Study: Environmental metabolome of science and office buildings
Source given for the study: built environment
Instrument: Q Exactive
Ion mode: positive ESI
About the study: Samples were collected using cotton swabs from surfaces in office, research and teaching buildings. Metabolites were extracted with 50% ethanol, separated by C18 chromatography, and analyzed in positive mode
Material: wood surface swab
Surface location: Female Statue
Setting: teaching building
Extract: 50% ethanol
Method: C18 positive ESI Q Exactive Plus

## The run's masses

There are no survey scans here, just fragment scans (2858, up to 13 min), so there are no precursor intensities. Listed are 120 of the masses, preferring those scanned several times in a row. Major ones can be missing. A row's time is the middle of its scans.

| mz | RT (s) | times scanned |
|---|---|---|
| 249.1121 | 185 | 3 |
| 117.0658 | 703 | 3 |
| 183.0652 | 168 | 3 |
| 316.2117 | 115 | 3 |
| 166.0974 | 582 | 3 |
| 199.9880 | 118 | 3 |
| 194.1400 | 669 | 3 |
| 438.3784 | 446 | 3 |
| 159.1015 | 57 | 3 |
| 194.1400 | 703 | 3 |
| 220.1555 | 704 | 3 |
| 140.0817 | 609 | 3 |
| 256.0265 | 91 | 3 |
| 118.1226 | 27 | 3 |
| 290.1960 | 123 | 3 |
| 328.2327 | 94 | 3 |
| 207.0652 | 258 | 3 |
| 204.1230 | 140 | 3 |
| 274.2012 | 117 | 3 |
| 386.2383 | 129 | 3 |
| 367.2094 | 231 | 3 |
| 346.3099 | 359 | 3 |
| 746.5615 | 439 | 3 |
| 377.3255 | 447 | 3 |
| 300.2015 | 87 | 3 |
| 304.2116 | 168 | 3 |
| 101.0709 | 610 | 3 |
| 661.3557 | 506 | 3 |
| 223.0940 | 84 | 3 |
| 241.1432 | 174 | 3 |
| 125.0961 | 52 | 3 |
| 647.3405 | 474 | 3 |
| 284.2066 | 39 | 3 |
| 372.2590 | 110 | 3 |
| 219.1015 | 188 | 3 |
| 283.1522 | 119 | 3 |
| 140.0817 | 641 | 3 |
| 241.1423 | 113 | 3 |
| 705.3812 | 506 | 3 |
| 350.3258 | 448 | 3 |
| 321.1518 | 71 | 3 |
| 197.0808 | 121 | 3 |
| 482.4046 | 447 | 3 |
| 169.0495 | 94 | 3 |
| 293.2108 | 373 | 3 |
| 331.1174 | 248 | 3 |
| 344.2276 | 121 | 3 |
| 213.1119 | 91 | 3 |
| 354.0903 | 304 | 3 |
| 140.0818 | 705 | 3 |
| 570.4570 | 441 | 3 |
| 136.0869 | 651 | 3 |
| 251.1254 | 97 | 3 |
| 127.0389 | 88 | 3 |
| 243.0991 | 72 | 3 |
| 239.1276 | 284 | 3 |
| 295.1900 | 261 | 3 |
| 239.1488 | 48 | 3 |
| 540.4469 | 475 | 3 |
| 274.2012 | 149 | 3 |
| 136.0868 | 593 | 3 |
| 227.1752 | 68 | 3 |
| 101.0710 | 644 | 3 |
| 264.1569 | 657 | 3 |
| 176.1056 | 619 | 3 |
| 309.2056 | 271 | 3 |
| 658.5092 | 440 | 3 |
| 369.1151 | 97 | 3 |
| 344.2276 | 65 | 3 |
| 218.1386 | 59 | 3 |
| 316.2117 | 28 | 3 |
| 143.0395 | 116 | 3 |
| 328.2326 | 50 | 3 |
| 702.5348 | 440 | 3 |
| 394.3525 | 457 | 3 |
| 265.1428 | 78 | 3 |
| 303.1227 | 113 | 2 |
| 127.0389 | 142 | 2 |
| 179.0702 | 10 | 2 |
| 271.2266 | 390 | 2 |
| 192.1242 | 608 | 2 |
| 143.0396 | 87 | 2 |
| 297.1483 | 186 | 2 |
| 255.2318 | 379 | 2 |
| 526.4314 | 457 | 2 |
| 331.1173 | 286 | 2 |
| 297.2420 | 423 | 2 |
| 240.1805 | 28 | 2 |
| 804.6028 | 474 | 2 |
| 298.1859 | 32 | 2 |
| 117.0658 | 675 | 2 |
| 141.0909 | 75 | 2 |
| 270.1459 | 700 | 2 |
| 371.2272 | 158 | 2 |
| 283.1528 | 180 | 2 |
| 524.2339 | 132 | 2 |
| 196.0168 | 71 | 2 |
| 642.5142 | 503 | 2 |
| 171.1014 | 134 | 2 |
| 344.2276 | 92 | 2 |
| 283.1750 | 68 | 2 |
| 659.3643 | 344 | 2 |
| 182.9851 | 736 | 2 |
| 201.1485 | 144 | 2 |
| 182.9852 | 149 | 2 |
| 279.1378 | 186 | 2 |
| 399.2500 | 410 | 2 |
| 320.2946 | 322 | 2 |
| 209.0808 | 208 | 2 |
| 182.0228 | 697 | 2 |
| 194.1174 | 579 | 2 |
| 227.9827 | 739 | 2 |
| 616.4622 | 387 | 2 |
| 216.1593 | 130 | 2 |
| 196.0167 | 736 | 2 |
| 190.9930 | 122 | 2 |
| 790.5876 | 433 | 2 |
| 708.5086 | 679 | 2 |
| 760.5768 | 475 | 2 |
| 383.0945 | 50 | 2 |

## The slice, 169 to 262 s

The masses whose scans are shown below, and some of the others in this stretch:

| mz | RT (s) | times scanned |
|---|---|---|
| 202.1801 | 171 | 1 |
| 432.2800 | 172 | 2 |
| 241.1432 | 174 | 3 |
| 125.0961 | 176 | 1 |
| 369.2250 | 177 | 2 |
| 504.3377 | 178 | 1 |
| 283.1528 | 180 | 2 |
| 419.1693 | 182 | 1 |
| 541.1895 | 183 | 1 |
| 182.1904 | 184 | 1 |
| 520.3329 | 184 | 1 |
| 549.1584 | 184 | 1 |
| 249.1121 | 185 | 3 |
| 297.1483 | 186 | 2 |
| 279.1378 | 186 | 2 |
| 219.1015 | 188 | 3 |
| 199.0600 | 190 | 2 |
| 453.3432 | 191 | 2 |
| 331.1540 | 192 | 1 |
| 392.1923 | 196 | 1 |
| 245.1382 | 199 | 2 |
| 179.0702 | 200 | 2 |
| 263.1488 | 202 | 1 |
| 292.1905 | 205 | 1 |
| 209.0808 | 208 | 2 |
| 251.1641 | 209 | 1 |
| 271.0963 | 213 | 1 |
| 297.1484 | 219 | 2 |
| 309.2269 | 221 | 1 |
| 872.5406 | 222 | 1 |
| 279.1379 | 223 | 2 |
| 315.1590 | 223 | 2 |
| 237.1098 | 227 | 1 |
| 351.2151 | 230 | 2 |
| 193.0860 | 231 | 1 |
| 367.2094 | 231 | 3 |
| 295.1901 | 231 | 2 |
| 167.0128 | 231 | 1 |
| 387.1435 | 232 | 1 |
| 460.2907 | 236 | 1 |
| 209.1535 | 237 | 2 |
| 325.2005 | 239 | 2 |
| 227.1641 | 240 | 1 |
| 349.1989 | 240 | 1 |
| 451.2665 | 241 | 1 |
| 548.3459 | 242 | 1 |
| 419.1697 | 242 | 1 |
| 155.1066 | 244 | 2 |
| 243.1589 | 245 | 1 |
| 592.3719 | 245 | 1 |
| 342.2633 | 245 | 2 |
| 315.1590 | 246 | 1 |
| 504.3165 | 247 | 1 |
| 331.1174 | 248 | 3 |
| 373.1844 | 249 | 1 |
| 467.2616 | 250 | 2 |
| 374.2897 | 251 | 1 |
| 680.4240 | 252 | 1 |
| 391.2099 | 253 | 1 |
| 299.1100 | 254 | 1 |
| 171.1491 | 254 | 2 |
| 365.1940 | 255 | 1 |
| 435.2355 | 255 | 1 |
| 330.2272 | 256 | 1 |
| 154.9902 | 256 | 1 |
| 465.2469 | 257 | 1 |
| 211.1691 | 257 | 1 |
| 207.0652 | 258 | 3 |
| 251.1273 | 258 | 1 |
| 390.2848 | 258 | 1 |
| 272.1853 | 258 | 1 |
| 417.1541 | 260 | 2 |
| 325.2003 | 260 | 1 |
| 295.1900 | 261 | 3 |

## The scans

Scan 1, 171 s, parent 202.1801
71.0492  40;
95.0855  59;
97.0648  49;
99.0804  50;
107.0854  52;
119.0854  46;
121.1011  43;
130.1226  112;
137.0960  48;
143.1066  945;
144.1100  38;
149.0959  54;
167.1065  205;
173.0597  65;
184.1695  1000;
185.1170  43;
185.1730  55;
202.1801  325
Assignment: The ion is C11H24NO2+. (p = 0.97).
Annotated peaks:
  71.0492 C4H7O+
  95.0855 C7H11+
  97.0648 C6H9O+
  99.0804 C6H11O+
  107.0854 C8H11+
  121.1011 C9H13+
  130.1226 C7H16NO+ (loss of C4H8O)
  143.1066 C8H15O2+ (loss of C3H9N)
  184.1695 C11H22NO+ (loss of H2O)
  202.1801 C11H24NO2+ (precursor)

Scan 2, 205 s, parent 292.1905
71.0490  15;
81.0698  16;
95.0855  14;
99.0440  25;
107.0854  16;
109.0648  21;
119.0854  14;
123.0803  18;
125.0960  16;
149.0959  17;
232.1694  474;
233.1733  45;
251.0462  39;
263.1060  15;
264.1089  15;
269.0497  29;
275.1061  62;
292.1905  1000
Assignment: Likely formula C17H25NO3 ([M+H]+, ion C17H26NO3+). (p = 0.81).
Annotated peaks:
  99.0440 C5H7O2+
  109.0648 C7H9O+
  232.1694 C15H22NO+ (loss of C2H4O2)
  292.1905 C17H26NO3+ (precursor)

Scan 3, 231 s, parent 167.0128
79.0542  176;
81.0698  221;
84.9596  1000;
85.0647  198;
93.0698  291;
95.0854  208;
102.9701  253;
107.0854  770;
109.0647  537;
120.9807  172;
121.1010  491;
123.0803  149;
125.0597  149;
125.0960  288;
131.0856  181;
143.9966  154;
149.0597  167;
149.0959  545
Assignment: Likely calcium adduct ion: CaC5H7N2O2+. (p = 0.54)

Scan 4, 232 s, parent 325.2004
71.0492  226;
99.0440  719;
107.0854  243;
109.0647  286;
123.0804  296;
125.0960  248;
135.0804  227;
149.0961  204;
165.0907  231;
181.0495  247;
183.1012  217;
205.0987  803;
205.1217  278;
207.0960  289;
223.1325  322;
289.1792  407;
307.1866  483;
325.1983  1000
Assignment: Neutral losses: 2 H2O to 289.1792. Fragments with one fitting formula: 149.0961 C10H13O+, 135.0804 C9H11O+, 125.0960 C8H13O+, 123.0804 C8H11O+, 109.0647 C7H9O+, 107.0854 C8H11+, 99.0440 C5H7O2+, 71.0492 C4H7O+. No formula scored well. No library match.

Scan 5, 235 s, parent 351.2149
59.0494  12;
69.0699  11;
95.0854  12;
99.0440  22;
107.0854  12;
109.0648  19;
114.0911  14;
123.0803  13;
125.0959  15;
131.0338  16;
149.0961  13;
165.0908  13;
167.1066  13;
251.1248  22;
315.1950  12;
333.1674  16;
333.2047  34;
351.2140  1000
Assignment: Likely formula C18H32O5 ([M+Na]+, ion C18H32NaO5+). A better scan would help confirm this. (p = 0.88).
Annotated peaks:
  59.0494 C3H7O+
  69.0699 C5H9+
  95.0854 C7H11+
  99.0440 C5H7O2+
  107.0854 C8H11+
  109.0648 C7H9O+
  123.0803 C8H11O+
  125.0959 C8H13O+
  131.0338 C5H7O4+
  149.0961 C10H13O+
  165.0908 C10H13O2+
  167.1066 C10H15O2+
  251.1248 C12H20NaO4+
  351.2140 C18H32NaO5+ (precursor)
Ranked candidates for C18H32O5 [M+Na]+:
  12-(5-ethyloxolan-2-yl)-7,12-dihydroxydodec-9-enoic acid, CCC1CCC(C(O)CC=CCC(O)CCCCCC(=O)O)O1: 0.11
  CCC(O)C1CC(O)C(CC=CCCCCCCCC(=O)O)O1: 0.04
  not listed: 0.85

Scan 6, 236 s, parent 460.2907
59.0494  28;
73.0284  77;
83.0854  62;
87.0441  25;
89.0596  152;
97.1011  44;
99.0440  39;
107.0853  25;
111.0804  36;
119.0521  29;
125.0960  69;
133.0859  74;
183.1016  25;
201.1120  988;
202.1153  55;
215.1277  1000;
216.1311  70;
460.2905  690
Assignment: Formula candidates: C23H42NO8+ 0.65. If C23H42NO8+: peaks explained: 215.1277 C11H19O4+, 201.1120 C10H17O4+, 133.0859 C6H13O3+, 125.0960 C8H13O+, 97.1011 C7H13+, 89.0596 C4H9O2+, 83.0854 C6H11+, 73.0284 C3H5O2+. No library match.

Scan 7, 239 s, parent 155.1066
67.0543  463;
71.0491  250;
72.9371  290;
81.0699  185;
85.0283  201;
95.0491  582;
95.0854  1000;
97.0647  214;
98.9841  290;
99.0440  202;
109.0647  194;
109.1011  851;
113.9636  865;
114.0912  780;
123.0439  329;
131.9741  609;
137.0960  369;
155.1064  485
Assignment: Likely formula C9H14O2 ([M+H]+, ion C9H15O2+). (p = 0.81).
Annotated peaks:
  67.0543 C5H7+ (loss of C4H8O2)
  71.0491 C4H7O+ (loss of C5H8O)
  81.0699 C6H9+ (loss of C3H6O2)
  85.0283 C4H5O2+ (loss of C5H10)
  95.0491 C6H7O+ (loss of C3H8O)
  95.0854 C7H11+ (loss of C2H4O2)
  97.0647 C6H9O+ (loss of C3H6O)
  99.0440 C5H7O2+ (loss of C4H8)
  109.0647 C7H9O+ (loss of C2H6O)
  109.1011 C8H13+ (loss of CH2O2)
  137.0960 C9H13O+ (loss of H2O)
  155.1064 C9H15O2+ (precursor)
Ranked candidates for C9H14O2 [M+H]+:
  4-Oxo-2-nonenal, CCCCCC(=O)C=CC=O: 0.09
  5-pentyl-3H-furan-2-one, CCCCCC1=CCC(=O)O1: 0.09
  2-propan-2-ylcyclohexane-1,4-dione, CC(C)C1CC(=O)CCC1=O: 0.03
  not listed: 0.79

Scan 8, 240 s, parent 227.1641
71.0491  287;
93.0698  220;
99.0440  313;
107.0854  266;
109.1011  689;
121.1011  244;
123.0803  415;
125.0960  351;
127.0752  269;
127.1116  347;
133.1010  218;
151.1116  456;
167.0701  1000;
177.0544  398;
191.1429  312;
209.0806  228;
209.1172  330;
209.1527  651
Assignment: Likely formula C13H22O3 ([M+H]+, ion C13H23O3+). (p = 0.91).
Annotated peaks:
  71.0491 C4H7O+
  93.0698 C7H9+
  99.0440 C5H7O2+
  107.0854 C8H11+
  109.1011 C8H13+
  121.1011 C9H13+
  123.0803 C8H11O+
  125.0960 C8H13O+
  127.0752 C7H11O2+
  127.1116 C8H15O+
  133.1010 C10H13+
  151.1116 C10H15O+ (loss of C3H8O2)
  191.1429 C13H19O+ (loss of 2 H2O)
  209.1527 C13H21O2+ (loss of H2O)

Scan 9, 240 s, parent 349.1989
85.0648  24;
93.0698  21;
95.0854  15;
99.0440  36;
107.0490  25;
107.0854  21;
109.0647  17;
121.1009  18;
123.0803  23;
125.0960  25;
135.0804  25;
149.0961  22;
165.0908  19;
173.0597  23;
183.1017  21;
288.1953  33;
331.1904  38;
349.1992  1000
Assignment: Tentative composition C18H30NaO5+. A better scan would help confirm this. (p = 0.80).
Annotated peaks:
  85.0648 C5H9O+
  93.0698 C7H9+
  95.0854 C7H11+
  99.0440 C5H7O2+
  107.0490 C7H7O+
  107.0854 C8H11+
  109.0647 C7H9O+
  121.1009 C9H13+
  123.0803 C8H11O+
  125.0960 C8H13O+
  135.0804 C9H11O+
  149.0961 C10H13O+
  165.0908 C10H13O2+
  173.0597 C11H9O2+
  183.1017 C10H15O3+
  349.1992 C18H30NaO5+ (precursor)

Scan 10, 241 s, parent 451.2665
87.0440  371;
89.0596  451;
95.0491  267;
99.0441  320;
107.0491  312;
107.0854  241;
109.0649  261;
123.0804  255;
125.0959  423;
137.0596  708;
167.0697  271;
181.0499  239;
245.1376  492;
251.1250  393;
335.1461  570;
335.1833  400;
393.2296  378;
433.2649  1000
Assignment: Fragments with one fitting formula: 137.0596 C8H9O2+, 125.0959 C8H13O+, 123.0804 C8H11O+, 109.0649 C7H9O+, 107.0854 C8H11+, 107.0491 C7H7O+, 99.0441 C5H7O2+, 95.0491 C6H7O+, 89.0596 C4H9O2+, 87.0440 C4H7O2+. No formula scored well. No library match.

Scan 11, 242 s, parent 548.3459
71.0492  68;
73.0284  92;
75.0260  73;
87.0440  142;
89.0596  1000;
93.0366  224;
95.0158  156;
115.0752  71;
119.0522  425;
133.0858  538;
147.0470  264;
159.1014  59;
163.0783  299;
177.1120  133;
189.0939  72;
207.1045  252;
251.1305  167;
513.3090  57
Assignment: Fragments with one fitting formula: 159.1014 C8H15O3+, 133.0858 C6H13O3+, 115.0752 C6H11O2+, 89.0596 C4H9O2+, 87.0440 C4H7O2+, 73.0284 C3H5O2+, 71.0492 C4H7O+. No formula scored well. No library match.

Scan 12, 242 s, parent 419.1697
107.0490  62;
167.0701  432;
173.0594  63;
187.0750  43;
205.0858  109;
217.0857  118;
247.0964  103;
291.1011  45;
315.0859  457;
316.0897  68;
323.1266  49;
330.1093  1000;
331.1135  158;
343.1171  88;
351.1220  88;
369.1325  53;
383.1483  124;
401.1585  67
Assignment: Likely syringaresinol, COc1cc(C2OCC3C(c4cc(OC)c(O)c(OC)c4)OCC23)cc(OC)c1O or a close isomer (C22H26O8, [M+H]+). (p = 0.80).
Annotated peaks:
  107.0490 C7H7O+
  167.0701 C9H11O3+
  173.0594 C11H9O2+
  187.0750 C12H11O2+
  205.0858 C12H13O3+
  217.0857 C13H13O3+
  247.0964 C14H15O4+
  291.1011 C19H15O3+
  315.0859 C17H15O6+
  323.1266 C20H19O4+
  330.1093 C18H18O6+•
  343.1171 C19H19O6+ (loss of C3H8O2)
  351.1220 C21H19O5+
  369.1325 C21H21O6+
  383.1483 C22H23O6+ (loss of 2 H2O)
  401.1585 C22H25O7+ (loss of H2O)
Ranked candidates for C22H26O8 [M+H]+:
  syringaresinol, COc1cc(C2OCC3C(c4cc(OC)c(O)c(OC)c4)OCC23)cc(OC)c1O: 0.34
  not listed: 0.66

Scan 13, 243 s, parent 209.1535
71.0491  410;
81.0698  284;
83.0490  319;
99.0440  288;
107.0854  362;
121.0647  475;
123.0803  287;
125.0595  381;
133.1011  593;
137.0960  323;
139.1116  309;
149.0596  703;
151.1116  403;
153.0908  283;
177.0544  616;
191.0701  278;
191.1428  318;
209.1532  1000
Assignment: Likely formula C13H20O2 ([M+H]+, ion C13H21O2+). (p = 0.92).
Annotated peaks:
  71.0491 C4H7O+
  81.0698 C6H9+
  83.0490 C5H7O+
  99.0440 C5H7O2+
  107.0854 C8H11+
  121.0647 C8H9O+ (loss of C5H12O)
  123.0803 C8H11O+ (loss of C5H10O)
  125.0595 C7H9O2+ (loss of C6H12)
  133.1011 C10H13+ (loss of C3H8O2)
  137.0960 C9H13O+ (loss of C4H8O)
  139.1116 C9H15O+ (loss of C4H6O)
  151.1116 C10H15O+ (loss of C3H6O)
  153.0908 C9H13O2+ (loss of C4H8)
  191.1428 C13H19O+ (loss of H2O)
  209.1532 C13H21O2+ (precursor)

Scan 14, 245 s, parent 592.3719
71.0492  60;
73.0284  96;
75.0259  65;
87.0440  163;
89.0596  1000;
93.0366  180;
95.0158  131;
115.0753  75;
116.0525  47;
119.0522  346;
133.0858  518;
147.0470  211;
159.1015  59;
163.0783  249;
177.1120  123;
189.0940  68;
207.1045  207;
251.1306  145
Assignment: Fragments with one fitting formula: 159.1015 C8H15O3+, 133.0858 C6H13O3+, 115.0753 C6H11O2+, 89.0596 C4H9O2+, 87.0440 C4H7O2+, 73.0284 C3H5O2+, 71.0492 C4H7O+. No formula scored well. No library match.

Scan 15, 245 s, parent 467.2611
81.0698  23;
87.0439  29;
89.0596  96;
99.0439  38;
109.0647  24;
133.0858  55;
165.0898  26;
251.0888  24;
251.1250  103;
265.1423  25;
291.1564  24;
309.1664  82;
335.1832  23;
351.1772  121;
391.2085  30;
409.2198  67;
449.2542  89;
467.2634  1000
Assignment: Likely formula C23H40O8 ([M+Na]+, ion C23H40NaO8+). (p = 0.80).
Annotated peaks:
  81.0698 C6H9+
  87.0439 C4H7O2+
  89.0596 C4H9O2+
  99.0439 C5H7O2+
  109.0647 C7H9O+
  133.0858 C6H13O3+
  251.0888 C11H16NaO5+
  251.1250 C12H20NaO4+
  265.1423 C15H21O4+
  291.1564 C15H24NaO4+
  309.1664 C15H26NaO5+
  335.1832 C17H28NaO5+
  351.1772 C17H28NaO6+
  391.2085 C20H32NaO6+ (loss of C3H8O2)
  409.2198 C20H34NaO7+ (loss of C3H6O)
  467.2634 C23H40NaO8+ (precursor)

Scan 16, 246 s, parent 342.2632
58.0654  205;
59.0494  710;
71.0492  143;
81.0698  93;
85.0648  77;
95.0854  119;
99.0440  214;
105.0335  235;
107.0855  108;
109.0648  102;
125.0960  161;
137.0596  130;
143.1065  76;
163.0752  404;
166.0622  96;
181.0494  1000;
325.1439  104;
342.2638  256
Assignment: Tentative composition C19H36NO4+. (p = 0.78).
Annotated peaks:
  58.0654 C3H8N+
  59.0494 C3H7O+
  71.0492 C4H7O+
  81.0698 C6H9+
  85.0648 C5H9O+
  95.0854 C7H11+
  99.0440 C5H7O2+
  105.0335 C7H5O+
  107.0855 C8H11+
  109.0648 C7H9O+
  125.0960 C8H13O+
  137.0596 C8H9O2+
  143.1065 C8H15O2+
  163.0752 C10H11O2+
  342.2638 C19H36NO4+ (precursor)

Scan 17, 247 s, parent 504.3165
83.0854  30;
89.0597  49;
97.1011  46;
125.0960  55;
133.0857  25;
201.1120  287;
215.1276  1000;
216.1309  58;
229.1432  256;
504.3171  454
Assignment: Formula candidates: C25H46NO9+ 0.85. If C25H46NO9+: fragment formulas: 229.1432 C12H21O4+, 215.1276 C11H19O4+, 201.1120 C10H17O4+, 125.0960 C8H13O+, 97.1011 C7H13+, 89.0597 C4H9O2+. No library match.

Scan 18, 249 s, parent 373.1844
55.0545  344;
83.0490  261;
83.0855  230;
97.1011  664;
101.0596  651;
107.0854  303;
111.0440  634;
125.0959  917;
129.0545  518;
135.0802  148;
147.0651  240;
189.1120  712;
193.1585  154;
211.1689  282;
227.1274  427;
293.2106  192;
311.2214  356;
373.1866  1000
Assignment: Neutral losses: C6H10O4 to 227.1274. Fragments with one fitting formula: 147.0651 C6H11O4+, 135.0802 C9H11O+, 129.0545 C6H9O3+, 125.0959 C8H13O+, 111.0440 C6H7O2+, 107.0854 C8H11+, 101.0596 C5H9O2+, 97.1011 C7H13+, 83.0855 C6H11+, 83.0490 C5H7O+, 55.0545 C4H7+. Formula candidates: C18H29O8+ 0.30. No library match.

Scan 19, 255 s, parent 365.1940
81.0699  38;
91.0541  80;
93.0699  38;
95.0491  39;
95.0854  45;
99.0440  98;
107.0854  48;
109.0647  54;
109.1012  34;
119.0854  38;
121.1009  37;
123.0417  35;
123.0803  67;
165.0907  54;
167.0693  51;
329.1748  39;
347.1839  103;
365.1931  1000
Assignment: Likely formula C18H30O6 ([M+Na]+, ion C18H30NaO6+). (p = 0.76).
Annotated peaks:
  81.0699 C6H9+
  91.0541 C7H7+
  93.0699 C7H9+
  95.0491 C6H7O+
  95.0854 C7H11+
  99.0440 C5H7O2+
  107.0854 C8H11+
  109.0647 C7H9O+
  109.1012 C8H13+
  119.0854 C9H11+
  121.1009 C9H13+
  123.0417 C5H8NaO2+
  123.0803 C8H11O+
  165.0907 C10H13O2+
  167.0693 C9H11O3+
  365.1931 C18H30NaO6+ (precursor)

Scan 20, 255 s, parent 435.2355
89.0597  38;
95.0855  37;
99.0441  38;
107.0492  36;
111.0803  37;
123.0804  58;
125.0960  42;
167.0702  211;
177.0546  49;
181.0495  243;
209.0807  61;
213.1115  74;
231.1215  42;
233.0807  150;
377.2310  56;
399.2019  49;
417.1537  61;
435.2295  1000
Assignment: Fragments with one fitting formula: 167.0702 C9H11O3+, 125.0960 C8H13O+, 123.0804 C8H11O+, 111.0803 C7H11O+, 107.0492 C7H7O+, 99.0441 C5H7O2+, 95.0855 C7H11+, 89.0597 C4H9O2+. No formula scored well. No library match.

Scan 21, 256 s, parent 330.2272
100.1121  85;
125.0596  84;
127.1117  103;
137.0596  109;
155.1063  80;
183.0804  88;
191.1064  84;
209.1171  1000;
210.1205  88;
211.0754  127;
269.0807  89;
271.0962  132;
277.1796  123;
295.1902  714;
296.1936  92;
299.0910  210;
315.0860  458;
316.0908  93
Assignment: Likely formula C17H28O5 ([M+NH4]+, ion C17H32NO5+). Some main peaks are unassigned, so the spectrum may be mixed.

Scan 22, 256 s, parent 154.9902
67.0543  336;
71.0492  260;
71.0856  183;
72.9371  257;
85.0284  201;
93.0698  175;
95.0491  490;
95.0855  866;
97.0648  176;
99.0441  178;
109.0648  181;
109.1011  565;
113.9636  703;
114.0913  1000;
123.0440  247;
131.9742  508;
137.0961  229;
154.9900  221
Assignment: Likely iron adduct ion: FeC4H7N2O+. A better scan would help confirm this. (p = 0.93)

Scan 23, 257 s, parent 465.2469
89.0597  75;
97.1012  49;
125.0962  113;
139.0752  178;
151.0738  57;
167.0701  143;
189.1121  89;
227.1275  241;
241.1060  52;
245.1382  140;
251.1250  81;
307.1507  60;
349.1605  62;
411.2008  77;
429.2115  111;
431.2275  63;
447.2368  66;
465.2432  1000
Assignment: Tentative composition C23H38NaO8+. A better scan would help confirm this. (p = 0.72).
Annotated peaks:
  89.0597 C4H9O2+
  97.1012 C7H13+
  125.0962 C8H13O+
  139.0752 C8H11O2+
  151.0738 C7H12NaO2+
  167.0701 C9H11O3+
  189.1121 C9H17O4+
  227.1275 C12H19O4+
  241.1060 C12H17O5+
  245.1382 C12H21O5+
  251.1250 C12H20NaO4+
  307.1507 C15H24NaO5+
  465.2432 C23H38NaO8+ (precursor)

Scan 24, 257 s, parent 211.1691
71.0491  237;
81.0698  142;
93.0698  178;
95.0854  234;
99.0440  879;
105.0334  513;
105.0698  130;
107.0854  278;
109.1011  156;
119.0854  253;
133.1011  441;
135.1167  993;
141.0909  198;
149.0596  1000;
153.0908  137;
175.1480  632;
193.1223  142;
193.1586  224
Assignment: Likely formula C13H22O2 ([M+H]+, ion C13H23O2+). (p = 0.99).
Annotated peaks:
  71.0491 C4H7O+
  81.0698 C6H9+
  93.0698 C7H9+
  95.0854 C7H11+
  99.0440 C5H7O2+
  105.0698 C8H9+
  107.0854 C8H11+
  109.1011 C8H13+
  133.1011 C10H13+
  135.1167 C10H15+ (loss of C3H8O2)
  141.0909 C8H13O2+ (loss of C5H10)
  153.0908 C9H13O2+ (loss of C4H10)
  175.1480 C13H19+ (loss of 2 H2O)
  193.1586 C13H21O+ (loss of H2O)

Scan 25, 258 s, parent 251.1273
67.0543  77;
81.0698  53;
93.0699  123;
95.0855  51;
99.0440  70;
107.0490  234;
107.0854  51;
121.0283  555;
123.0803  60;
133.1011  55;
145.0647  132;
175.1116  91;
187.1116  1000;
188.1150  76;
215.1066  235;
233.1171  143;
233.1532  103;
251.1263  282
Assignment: The ion is C14H19O4+. (p = 0.95).
Annotated peaks:
  67.0543 C5H7+
  81.0698 C6H9+
  93.0699 C7H9+
  95.0855 C7H11+
  99.0440 C5H7O2+
  107.0490 C7H7O+
  107.0854 C8H11+
  121.0283 C7H5O2+
  123.0803 C8H11O+
  133.1011 C10H13+
  145.0647 C10H9O+
  175.1116 C12H15O+ (loss of C2H4O3)
  187.1116 C13H15O+ (loss of CH2O2 + H2O)
  215.1066 C14H15O2+ (loss of 2 H2O)
  233.1171 C14H17O3+ (loss of H2O)
  251.1263 C14H19O4+ (precursor)

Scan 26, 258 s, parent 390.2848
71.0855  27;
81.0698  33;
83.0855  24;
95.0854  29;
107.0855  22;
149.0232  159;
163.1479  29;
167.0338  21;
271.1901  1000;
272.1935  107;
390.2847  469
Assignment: Tentative composition C20H40NO6+. A better scan would help confirm this. (p = 0.86).
Annotated peaks:
  149.0232 C8H5O3+
  271.1901 C15H27O4+
  390.2847 C20H40NO6+ (precursor)

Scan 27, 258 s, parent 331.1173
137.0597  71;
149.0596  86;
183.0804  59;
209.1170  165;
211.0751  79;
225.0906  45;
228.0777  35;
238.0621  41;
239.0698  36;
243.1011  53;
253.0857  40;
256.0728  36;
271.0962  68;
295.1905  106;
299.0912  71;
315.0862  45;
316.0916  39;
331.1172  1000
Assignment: Likely formula C18H18O6 ([M+H]+, ion C18H19O6+). (p = 0.87).
Annotated peaks:
  137.0597 C8H9O2+
  149.0596 C9H9O2+
  183.0804 C13H11O+
  211.0751 C14H11O2+
  225.0906 C15H13O2+
  228.0777 C14H12O3+•
  238.0621 C15H10O3+•
  239.0698 C15H11O3+ (loss of C3H8O3)
  243.1011 C15H15O3+ (loss of C3H4O3)
  253.0857 C16H13O3+ (loss of C2H6O3)
  256.0728 C15H12O4+•
  271.0962 C16H15O4+ (loss of C2H4O2)
  299.0912 C17H15O5+ (loss of CH4O)
  315.0862 C17H15O6+ (loss of CH4)
  331.1172 C18H19O6+ (precursor)

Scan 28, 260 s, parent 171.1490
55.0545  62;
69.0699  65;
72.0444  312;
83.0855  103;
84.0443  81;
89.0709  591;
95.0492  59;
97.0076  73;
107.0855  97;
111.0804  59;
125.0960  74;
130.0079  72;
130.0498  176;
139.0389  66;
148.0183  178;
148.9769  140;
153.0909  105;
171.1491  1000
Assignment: Likely formula C9H18N2O ([M+H]+, ion C9H19N2O+). (p = 0.89).
Annotated peaks:
  55.0545 C4H7+
  69.0699 C5H9+
  72.0444 C3H6NO+ (loss of C6H13N)
  83.0855 C6H11+ (loss of C3H8N2O)
  84.0443 C4H6NO+ (loss of C5H13N)
  89.0709 C3H9N2O+ (loss of C6H10)
  107.0855 C8H11+
  111.0804 C7H11O+ (loss of C2H8N2)
  125.0960 C8H13O+ (loss of CH6N2)
  171.1491 C9H19N2O+ (precursor)
Ranked candidates for C9H18N2O [M+H]+:
  3-Cyclohexyl-1,1-dimethylurea, CN(C)C(=O)NC1CCCCC1: 0.14
  not listed: 0.86

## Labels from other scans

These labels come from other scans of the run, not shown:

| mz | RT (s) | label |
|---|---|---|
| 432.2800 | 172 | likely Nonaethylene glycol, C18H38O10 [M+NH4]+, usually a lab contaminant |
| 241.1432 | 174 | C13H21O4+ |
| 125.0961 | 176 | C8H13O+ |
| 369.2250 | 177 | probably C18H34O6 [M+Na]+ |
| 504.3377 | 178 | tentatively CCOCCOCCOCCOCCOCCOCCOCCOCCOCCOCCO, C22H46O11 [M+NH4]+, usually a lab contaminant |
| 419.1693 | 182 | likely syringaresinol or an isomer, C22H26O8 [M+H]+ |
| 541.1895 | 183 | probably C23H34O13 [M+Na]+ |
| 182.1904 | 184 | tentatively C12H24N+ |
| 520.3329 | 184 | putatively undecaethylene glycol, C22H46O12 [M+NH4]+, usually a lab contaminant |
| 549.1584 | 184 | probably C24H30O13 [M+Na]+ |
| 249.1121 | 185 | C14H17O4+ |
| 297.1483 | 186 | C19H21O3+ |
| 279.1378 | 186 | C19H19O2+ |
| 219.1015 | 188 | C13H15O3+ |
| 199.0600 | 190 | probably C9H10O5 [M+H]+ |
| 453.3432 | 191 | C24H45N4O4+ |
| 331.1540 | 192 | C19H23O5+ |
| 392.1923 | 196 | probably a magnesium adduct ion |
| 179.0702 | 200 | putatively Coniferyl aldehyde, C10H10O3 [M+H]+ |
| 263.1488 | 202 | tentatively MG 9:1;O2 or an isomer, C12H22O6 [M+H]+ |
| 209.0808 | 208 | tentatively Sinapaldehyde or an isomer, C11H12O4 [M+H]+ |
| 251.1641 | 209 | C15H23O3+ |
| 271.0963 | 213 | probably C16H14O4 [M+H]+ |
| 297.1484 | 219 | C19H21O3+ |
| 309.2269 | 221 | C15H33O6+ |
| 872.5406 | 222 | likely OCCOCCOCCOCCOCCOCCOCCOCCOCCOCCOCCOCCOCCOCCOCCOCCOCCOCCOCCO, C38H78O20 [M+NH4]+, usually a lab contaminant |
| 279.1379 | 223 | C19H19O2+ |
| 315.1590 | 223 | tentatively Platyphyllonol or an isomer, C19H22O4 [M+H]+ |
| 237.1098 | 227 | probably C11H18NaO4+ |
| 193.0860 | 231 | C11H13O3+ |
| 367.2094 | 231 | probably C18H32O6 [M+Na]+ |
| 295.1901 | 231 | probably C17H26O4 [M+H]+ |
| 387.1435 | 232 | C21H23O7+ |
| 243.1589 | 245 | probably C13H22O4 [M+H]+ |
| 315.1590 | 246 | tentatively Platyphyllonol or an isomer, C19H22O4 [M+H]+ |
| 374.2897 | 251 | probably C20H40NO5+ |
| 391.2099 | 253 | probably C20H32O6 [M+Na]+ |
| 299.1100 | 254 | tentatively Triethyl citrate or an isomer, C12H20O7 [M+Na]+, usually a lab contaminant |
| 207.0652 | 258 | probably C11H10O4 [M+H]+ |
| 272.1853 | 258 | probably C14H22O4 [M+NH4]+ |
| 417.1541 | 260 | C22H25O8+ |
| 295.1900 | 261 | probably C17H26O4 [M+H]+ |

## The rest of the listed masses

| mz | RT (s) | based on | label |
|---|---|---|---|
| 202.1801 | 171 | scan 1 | C11H24NO2+ |
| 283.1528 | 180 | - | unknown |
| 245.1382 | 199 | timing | probably [M+H-H2O]+ of the molecule that gives 263.1488 (tentatively MG 9:1;O2 or an isomer) |
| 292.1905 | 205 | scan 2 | probably C17H25NO3 [M+H]+ |
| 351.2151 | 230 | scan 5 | probably C18H32O5 [M+Na]+ |
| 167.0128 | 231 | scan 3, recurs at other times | probably a calcium adduct ion (perhaps background, or a peak's tail) |
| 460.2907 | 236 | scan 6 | unknown |
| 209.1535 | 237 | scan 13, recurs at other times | probably C13H20O2 [M+H]+ (perhaps background, or a peak's tail) |
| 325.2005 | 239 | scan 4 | unknown |
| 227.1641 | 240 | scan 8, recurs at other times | probably C13H22O3 [M+H]+ (perhaps background, or a peak's tail) |
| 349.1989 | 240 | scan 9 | tentatively C18H30NaO5+ |
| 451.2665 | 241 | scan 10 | unknown |
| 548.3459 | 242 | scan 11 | unknown |
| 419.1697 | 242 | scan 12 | likely syringaresinol or an isomer, C22H26O8 [M+H]+ |
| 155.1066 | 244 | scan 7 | probably C9H14O2 [M+H]+ |
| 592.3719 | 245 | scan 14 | unknown |
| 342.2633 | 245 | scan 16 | tentatively C19H36NO4+ |
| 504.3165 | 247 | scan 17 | unknown |
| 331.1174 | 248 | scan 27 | probably C18H18O6 [M+H]+ |
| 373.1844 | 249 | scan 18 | unknown |
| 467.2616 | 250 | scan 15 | probably C23H40O8 [M+Na]+ |
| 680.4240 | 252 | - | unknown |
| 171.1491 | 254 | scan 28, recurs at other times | probably C9H18N2O [M+H]+ (perhaps background, or a peak's tail) |
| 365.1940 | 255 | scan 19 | probably C18H30O6 [M+Na]+ |
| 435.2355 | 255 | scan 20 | unknown |
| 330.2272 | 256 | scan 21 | probably C17H28O5 [M+NH4]+ (the spectrum may be mixed) |
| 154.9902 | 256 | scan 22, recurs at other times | probably an iron adduct ion (perhaps background, or a peak's tail) |
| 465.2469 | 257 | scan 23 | tentatively C23H38NaO8+ |
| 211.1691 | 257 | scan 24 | probably C13H22O2 [M+H]+ |
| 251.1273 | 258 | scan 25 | C14H19O4+ |
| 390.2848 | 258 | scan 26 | tentatively C20H40NO6+ |
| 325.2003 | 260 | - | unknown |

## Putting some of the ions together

- At 202 s, 2 masses probably come from one molecule, tentatively MG 9:1;O2 or an isomer (C12H22O6): 263.1488 [M+H]+ and 245.1382 [M+H-H2O]+.